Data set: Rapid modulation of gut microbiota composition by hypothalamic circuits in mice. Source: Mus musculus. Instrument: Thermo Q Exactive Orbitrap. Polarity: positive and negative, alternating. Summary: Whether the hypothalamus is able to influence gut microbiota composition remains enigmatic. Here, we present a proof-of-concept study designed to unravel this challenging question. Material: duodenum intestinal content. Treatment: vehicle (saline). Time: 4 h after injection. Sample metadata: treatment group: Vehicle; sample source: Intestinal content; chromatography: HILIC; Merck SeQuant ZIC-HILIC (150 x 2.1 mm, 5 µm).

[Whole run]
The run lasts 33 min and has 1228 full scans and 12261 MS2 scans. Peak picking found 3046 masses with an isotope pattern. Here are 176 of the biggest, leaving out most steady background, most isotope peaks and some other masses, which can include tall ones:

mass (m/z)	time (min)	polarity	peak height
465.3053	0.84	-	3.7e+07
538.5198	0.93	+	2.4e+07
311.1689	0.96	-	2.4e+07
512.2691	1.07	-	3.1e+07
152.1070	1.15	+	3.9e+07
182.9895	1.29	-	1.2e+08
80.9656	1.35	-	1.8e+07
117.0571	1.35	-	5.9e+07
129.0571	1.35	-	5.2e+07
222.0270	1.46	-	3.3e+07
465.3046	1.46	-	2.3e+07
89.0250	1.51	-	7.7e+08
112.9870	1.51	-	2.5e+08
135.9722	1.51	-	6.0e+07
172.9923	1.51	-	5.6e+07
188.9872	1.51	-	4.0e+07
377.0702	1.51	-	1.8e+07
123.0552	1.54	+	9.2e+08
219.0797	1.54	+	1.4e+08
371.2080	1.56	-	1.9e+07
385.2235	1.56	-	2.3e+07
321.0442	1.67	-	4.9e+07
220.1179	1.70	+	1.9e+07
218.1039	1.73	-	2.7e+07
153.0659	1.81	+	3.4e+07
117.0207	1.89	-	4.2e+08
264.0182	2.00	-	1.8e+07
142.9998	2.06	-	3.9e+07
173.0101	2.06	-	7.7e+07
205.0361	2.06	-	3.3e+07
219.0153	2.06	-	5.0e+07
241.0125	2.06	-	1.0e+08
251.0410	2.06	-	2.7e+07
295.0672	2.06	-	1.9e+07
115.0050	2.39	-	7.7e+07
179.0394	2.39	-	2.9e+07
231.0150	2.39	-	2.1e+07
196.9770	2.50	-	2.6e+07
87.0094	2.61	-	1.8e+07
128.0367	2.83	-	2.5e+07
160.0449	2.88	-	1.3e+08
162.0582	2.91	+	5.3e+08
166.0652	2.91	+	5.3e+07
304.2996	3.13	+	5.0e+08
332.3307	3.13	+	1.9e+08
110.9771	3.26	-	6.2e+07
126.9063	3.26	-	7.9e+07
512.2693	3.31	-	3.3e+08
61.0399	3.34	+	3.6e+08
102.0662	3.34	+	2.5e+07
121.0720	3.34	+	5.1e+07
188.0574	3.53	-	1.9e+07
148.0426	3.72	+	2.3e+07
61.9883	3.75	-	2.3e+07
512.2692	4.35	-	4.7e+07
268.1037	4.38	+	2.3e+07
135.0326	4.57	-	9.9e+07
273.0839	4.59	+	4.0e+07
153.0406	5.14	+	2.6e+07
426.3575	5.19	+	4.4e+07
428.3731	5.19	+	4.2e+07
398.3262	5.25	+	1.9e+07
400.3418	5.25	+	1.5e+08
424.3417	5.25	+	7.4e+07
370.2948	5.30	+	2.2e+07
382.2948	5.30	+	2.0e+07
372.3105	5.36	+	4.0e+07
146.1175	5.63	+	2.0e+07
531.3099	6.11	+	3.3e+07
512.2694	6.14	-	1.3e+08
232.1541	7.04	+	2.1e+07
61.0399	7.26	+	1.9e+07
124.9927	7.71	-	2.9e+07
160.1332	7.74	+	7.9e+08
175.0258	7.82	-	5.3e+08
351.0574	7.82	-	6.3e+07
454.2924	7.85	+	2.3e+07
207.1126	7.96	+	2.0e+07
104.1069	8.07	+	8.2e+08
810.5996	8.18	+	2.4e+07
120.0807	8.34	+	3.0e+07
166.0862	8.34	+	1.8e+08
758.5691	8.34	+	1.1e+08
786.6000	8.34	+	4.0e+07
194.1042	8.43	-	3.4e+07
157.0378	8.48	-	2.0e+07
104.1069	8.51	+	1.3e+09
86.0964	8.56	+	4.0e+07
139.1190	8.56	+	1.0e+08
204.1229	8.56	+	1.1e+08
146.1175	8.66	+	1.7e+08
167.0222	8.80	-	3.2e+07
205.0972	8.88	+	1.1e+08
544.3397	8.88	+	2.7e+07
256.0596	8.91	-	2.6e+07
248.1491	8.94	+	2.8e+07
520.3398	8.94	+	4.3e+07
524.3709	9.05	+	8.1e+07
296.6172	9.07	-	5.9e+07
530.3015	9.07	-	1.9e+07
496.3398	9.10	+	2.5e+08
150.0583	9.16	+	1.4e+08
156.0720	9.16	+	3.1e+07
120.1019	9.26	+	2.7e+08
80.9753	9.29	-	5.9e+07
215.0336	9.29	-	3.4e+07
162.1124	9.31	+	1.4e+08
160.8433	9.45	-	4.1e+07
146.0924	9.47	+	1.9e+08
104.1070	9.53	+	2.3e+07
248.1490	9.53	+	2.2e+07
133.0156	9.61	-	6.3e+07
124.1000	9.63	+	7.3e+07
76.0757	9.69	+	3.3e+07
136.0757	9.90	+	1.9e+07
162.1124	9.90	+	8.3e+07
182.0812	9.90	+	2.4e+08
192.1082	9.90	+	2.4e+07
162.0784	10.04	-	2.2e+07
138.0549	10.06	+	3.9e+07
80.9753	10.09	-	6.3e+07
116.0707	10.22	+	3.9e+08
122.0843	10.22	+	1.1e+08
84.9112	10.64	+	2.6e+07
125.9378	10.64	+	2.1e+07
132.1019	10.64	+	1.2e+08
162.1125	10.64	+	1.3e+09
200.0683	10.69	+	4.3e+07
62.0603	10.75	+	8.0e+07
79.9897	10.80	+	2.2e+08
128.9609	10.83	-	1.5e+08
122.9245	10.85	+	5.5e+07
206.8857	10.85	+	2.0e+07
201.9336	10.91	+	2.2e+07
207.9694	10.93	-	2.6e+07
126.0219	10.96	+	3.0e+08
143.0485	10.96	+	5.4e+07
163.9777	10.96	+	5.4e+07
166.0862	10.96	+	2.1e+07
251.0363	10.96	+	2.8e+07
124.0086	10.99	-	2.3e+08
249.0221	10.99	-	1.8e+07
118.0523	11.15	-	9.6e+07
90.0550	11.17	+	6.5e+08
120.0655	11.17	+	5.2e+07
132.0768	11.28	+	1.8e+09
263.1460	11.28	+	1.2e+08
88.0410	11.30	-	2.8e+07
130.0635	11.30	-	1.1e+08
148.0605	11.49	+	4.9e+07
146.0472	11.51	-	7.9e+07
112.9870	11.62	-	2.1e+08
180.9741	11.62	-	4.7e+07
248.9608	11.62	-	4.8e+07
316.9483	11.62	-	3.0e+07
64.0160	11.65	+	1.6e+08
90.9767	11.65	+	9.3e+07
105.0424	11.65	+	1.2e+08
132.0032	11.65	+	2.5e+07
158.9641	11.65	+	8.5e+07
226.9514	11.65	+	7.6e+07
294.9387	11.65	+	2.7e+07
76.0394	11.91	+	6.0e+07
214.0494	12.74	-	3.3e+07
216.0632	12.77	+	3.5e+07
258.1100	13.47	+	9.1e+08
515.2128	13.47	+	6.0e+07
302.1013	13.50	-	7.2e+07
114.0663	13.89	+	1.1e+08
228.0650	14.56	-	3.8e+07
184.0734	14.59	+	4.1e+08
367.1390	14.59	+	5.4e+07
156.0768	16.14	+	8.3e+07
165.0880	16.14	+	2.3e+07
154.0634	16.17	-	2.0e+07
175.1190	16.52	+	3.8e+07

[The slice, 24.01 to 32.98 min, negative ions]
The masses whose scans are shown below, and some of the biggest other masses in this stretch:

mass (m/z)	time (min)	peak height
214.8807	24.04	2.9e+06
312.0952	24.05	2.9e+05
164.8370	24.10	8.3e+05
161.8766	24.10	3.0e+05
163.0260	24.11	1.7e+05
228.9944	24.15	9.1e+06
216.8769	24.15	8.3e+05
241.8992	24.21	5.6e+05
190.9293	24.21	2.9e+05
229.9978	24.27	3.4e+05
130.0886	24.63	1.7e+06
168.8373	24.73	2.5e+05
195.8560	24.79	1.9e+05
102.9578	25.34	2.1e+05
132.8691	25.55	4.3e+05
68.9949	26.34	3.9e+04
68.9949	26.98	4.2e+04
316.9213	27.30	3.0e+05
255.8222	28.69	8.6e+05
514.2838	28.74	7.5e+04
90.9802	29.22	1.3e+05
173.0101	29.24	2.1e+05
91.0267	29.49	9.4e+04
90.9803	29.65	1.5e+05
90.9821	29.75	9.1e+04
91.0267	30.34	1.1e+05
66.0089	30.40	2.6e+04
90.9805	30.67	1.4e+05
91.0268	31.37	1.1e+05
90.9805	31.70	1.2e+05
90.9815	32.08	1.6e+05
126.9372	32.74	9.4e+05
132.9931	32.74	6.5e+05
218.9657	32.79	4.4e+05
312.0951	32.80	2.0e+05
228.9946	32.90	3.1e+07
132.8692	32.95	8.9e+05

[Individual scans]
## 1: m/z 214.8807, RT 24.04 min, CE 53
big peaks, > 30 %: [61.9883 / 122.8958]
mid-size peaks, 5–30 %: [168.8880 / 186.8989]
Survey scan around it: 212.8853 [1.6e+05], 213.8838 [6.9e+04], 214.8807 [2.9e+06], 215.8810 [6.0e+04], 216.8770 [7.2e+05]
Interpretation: Likely inorganic or metal-containing ion. Estimated probability 0.80.

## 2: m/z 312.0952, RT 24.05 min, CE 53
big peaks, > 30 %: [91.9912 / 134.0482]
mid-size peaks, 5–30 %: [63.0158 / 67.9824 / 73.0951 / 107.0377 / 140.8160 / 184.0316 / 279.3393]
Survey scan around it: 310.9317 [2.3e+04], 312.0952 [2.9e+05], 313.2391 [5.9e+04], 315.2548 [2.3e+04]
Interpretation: Ion formula probably C11H14N5O6-. A better scan would help confirm this. Estimated probability 0.69.
Peak formulas, by exact mass:
  107.0377: C6H5NO-•
  134.0482: C5H4N5-
Possible structures for C10H13N5O4 [M+HCOO]- (probability):
  Adenosine, Nc1ncnc2c1ncn2C1OC(CO)C(O)C1O: 29%
  other: 71%

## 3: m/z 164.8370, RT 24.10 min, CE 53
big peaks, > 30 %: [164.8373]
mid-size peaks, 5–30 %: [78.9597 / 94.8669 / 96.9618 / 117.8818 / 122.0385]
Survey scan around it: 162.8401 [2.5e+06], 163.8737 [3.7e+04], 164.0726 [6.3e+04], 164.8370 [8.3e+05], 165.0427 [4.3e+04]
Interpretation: Likely inorganic or metal-containing ion. Estimated probability 0.65.

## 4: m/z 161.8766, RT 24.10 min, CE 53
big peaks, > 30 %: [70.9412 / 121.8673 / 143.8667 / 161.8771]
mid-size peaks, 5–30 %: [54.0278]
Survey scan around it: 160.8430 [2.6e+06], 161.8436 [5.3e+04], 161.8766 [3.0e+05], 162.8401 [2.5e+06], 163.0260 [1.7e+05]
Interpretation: Likely inorganic or metal-containing ion. Estimated probability 0.65.

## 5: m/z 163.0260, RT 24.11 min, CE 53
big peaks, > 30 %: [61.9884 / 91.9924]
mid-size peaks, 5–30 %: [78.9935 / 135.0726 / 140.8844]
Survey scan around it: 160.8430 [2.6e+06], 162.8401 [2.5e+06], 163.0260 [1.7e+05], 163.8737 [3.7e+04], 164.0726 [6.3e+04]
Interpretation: Ion formula probably C6H3N4O2-. The spectrum may be mixed.

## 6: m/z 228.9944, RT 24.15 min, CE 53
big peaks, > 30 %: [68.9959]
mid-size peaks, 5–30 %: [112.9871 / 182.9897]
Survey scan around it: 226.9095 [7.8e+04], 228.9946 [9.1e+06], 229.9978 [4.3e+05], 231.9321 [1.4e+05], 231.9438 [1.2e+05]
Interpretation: Ion formula probably C4H3F6O4-. Estimated probability 0.84.
Peak formulas, by exact mass:
  68.9959: CF3-
  182.9897: C3HF6O2- loss of CH2O2

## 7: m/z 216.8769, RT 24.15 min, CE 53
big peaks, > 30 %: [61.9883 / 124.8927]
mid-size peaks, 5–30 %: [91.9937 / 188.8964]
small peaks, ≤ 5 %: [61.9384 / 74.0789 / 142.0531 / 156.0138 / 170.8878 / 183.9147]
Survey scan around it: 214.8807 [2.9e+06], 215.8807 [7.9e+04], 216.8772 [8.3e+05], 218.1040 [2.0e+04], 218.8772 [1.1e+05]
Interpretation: Likely inorganic or metal-containing ion. Estimated probability 0.80.

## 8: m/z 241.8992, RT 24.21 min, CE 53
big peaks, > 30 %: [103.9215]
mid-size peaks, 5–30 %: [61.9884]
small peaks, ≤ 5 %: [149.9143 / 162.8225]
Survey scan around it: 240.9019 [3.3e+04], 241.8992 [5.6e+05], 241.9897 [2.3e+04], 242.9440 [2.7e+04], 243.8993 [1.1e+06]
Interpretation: Likely inorganic or metal-containing ion. Estimated probability 0.80.

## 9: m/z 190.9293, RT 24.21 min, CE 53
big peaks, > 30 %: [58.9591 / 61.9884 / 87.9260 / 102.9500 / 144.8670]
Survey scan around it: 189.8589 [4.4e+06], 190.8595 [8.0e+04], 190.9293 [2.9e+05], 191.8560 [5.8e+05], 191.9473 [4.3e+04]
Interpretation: Likely inorganic or metal-containing ion. Estimated probability 0.80.

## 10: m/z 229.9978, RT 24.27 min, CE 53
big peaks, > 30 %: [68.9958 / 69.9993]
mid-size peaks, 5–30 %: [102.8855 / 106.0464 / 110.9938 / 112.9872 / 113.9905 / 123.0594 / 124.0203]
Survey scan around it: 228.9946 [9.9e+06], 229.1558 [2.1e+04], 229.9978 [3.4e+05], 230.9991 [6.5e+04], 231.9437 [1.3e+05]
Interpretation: Ion formula probably C4H3F6O4-. The selected precursor is its M+1 isotope peak. Estimated probability 0.57.

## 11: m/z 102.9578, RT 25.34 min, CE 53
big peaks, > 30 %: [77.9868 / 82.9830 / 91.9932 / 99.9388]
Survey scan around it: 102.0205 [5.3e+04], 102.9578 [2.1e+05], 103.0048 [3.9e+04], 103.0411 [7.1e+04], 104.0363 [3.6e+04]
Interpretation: Likely inorganic or metal-containing ion. Estimated probability 0.65.

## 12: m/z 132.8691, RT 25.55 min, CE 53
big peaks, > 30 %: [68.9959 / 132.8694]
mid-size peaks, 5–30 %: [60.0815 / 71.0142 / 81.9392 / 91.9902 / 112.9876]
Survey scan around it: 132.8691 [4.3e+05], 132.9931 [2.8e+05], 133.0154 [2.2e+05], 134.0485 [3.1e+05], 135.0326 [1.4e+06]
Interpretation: No formula scored well. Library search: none. The spectrum may be mixed.

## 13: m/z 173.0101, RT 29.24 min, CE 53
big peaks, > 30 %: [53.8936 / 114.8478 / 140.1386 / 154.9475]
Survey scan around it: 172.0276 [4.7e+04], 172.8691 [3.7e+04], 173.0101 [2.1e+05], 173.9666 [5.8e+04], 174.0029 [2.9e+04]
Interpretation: Likely inorganic or metal-containing ion. Estimated probability 0.65.

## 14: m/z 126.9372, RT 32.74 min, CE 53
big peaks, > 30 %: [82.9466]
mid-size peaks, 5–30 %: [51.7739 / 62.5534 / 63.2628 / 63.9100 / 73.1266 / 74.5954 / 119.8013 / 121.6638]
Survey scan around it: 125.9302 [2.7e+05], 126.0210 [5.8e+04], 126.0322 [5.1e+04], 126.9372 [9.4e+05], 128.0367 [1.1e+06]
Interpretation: Likely inorganic or metal-containing ion. A better scan would help confirm this. Estimated probability 0.78.

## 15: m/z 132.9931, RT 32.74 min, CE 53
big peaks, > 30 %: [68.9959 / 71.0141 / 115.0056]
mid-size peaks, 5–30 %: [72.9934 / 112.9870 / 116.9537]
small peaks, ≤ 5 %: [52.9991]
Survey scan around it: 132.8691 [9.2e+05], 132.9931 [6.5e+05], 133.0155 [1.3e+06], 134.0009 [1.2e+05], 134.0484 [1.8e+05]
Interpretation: Fragments with one fitting formula: 71.0141 C3H3O2-. No formula scored well. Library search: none. The spectrum may be mixed.

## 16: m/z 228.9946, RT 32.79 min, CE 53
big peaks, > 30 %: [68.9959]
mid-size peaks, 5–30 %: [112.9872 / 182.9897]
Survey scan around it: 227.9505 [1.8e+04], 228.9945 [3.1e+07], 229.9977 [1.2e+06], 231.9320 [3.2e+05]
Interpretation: Ion formula probably C4H3F6O4-. Estimated probability 0.84.
Peak formulas, by exact mass:
  68.9959: CF3-
  182.9897: C3HF6O2- loss of CH2O2

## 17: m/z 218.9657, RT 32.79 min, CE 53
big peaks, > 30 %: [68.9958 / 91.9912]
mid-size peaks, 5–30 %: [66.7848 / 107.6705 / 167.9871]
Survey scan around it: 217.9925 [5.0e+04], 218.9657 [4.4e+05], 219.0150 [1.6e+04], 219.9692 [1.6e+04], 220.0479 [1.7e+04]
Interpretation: Likely 1,1,1,3,3,3-hexafluoropropane-2,2-diol, OC(O)(C(F)(F)F)C(F)(F)F (C3H2F6O2, [M+Cl]-). A better scan would help confirm this. Estimated probability 0.75.
Peak formulas, by exact mass:
  68.9958: CF3-
Possible structures for C3H2F6O2 [M+Cl]- (probability):
  1,1,1,3,3,3-hexafluoropropane-2,2-diol, OC(O)(C(F)(F)F)C(F)(F)F: 75%
  other: 25%

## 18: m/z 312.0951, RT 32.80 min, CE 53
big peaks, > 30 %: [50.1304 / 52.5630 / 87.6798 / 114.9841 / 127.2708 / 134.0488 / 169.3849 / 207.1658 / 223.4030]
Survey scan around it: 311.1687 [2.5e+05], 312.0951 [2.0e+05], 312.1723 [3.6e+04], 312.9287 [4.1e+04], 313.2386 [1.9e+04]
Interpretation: [M+HCOO]- of C10H13N5O4; a weak lead is Adenosine, Nc1ncnc2c1ncn2C1OC(CO)C(O)C1O or something close to it. Much of the strong signal is not assigned to this ion.

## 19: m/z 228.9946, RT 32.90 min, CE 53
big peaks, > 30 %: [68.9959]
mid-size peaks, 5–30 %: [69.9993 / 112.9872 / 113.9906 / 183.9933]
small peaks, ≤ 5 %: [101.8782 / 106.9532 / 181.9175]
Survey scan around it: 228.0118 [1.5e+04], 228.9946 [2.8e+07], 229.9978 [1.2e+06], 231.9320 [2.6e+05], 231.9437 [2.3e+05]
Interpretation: Composition C4H3F6O4-; not identified further. Estimated probability 0.97. Class: Organooxygen compounds. A better scan would help confirm this.
Peak formulas, by exact mass:
  68.9959: CF3-

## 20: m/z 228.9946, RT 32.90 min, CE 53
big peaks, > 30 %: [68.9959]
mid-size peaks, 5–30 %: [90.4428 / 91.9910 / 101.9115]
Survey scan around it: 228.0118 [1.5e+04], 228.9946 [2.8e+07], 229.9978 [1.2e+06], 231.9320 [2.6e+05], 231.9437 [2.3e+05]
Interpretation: Composition C4H3F6O4-; not identified further. Estimated probability 0.97. Class: Organooxygen compounds. A better scan would help confirm this.
Peak formulas, by exact mass:
  68.9959: CF3-

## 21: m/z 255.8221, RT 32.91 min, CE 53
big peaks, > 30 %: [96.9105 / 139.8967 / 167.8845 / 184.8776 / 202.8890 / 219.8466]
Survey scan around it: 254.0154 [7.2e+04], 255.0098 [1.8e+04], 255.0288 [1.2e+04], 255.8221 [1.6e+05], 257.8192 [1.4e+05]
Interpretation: Likely inorganic or metal-containing ion. Estimated probability 0.80.

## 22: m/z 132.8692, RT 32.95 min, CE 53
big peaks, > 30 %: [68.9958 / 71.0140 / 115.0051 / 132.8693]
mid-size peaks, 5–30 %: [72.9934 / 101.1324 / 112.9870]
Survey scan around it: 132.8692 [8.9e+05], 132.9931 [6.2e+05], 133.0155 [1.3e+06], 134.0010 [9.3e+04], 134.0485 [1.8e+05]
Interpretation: No formula scored well. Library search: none. The spectrum may be mixed.

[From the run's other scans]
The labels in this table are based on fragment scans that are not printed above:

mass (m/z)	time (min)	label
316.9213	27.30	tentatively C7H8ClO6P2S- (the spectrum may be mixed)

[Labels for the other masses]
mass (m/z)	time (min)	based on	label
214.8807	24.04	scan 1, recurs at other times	probably an inorganic or metal-containing ion (perhaps background, or a peak's tail)
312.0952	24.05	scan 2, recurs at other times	tentatively C11H14N5O6- (perhaps background, or a peak's tail)
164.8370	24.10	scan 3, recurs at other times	probably an inorganic or metal-containing ion (perhaps background, or a peak's tail)
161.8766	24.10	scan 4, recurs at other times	probably an inorganic or metal-containing ion (perhaps background, or a peak's tail)
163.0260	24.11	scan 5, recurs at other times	tentatively C6H3N4O2- (the spectrum may be mixed) (perhaps background, or a peak's tail)
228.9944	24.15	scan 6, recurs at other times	tentatively C4H3F6O4- (perhaps background, or a peak's tail)
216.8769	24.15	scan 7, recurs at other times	probably an inorganic or metal-containing ion (perhaps background, or a peak's tail)
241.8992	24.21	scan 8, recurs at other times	probably an inorganic or metal-containing ion (perhaps background, or a peak's tail)
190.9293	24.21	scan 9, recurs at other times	probably an inorganic or metal-containing ion (perhaps background, or a peak's tail)
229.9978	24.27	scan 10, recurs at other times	perhaps an isotope peak of C4H3F6O4- (perhaps background, or a peak's tail)
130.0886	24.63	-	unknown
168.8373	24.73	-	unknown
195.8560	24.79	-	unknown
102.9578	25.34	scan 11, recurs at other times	probably an inorganic or metal-containing ion (perhaps background, or a peak's tail)
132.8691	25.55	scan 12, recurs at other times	unknown (perhaps background, or a peak's tail)
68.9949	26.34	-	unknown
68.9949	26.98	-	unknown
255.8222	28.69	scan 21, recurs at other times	probably an inorganic or metal-containing ion (perhaps background, or a peak's tail)
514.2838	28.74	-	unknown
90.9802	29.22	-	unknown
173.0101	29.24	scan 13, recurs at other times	probably an inorganic or metal-containing ion (perhaps background, or a peak's tail)
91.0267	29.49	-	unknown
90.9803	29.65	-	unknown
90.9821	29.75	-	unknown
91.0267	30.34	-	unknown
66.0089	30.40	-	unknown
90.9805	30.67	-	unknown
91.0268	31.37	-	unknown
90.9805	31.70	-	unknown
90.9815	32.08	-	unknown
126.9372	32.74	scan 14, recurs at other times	probably an inorganic or metal-containing ion (perhaps background, or a peak's tail)
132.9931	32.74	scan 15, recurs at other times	unknown (perhaps background, or a peak's tail)
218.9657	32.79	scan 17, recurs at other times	likely 1,1,1,3,3,3-hexafluoropropane-2,2-diol, C3H2F6O2 [M+Cl]-, usually a lab contaminant (perhaps background, or a peak's tail)
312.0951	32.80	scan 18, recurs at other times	tentatively Adenosine or an isomer, C10H13N5O4 [M+HCOO]- (the spectrum may be mixed) (perhaps background, or a peak's tail)
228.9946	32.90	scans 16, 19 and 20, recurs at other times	tentatively C4H3F6O4- (perhaps background, or a peak's tail)
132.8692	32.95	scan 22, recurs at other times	unknown (perhaps background, or a peak's tail)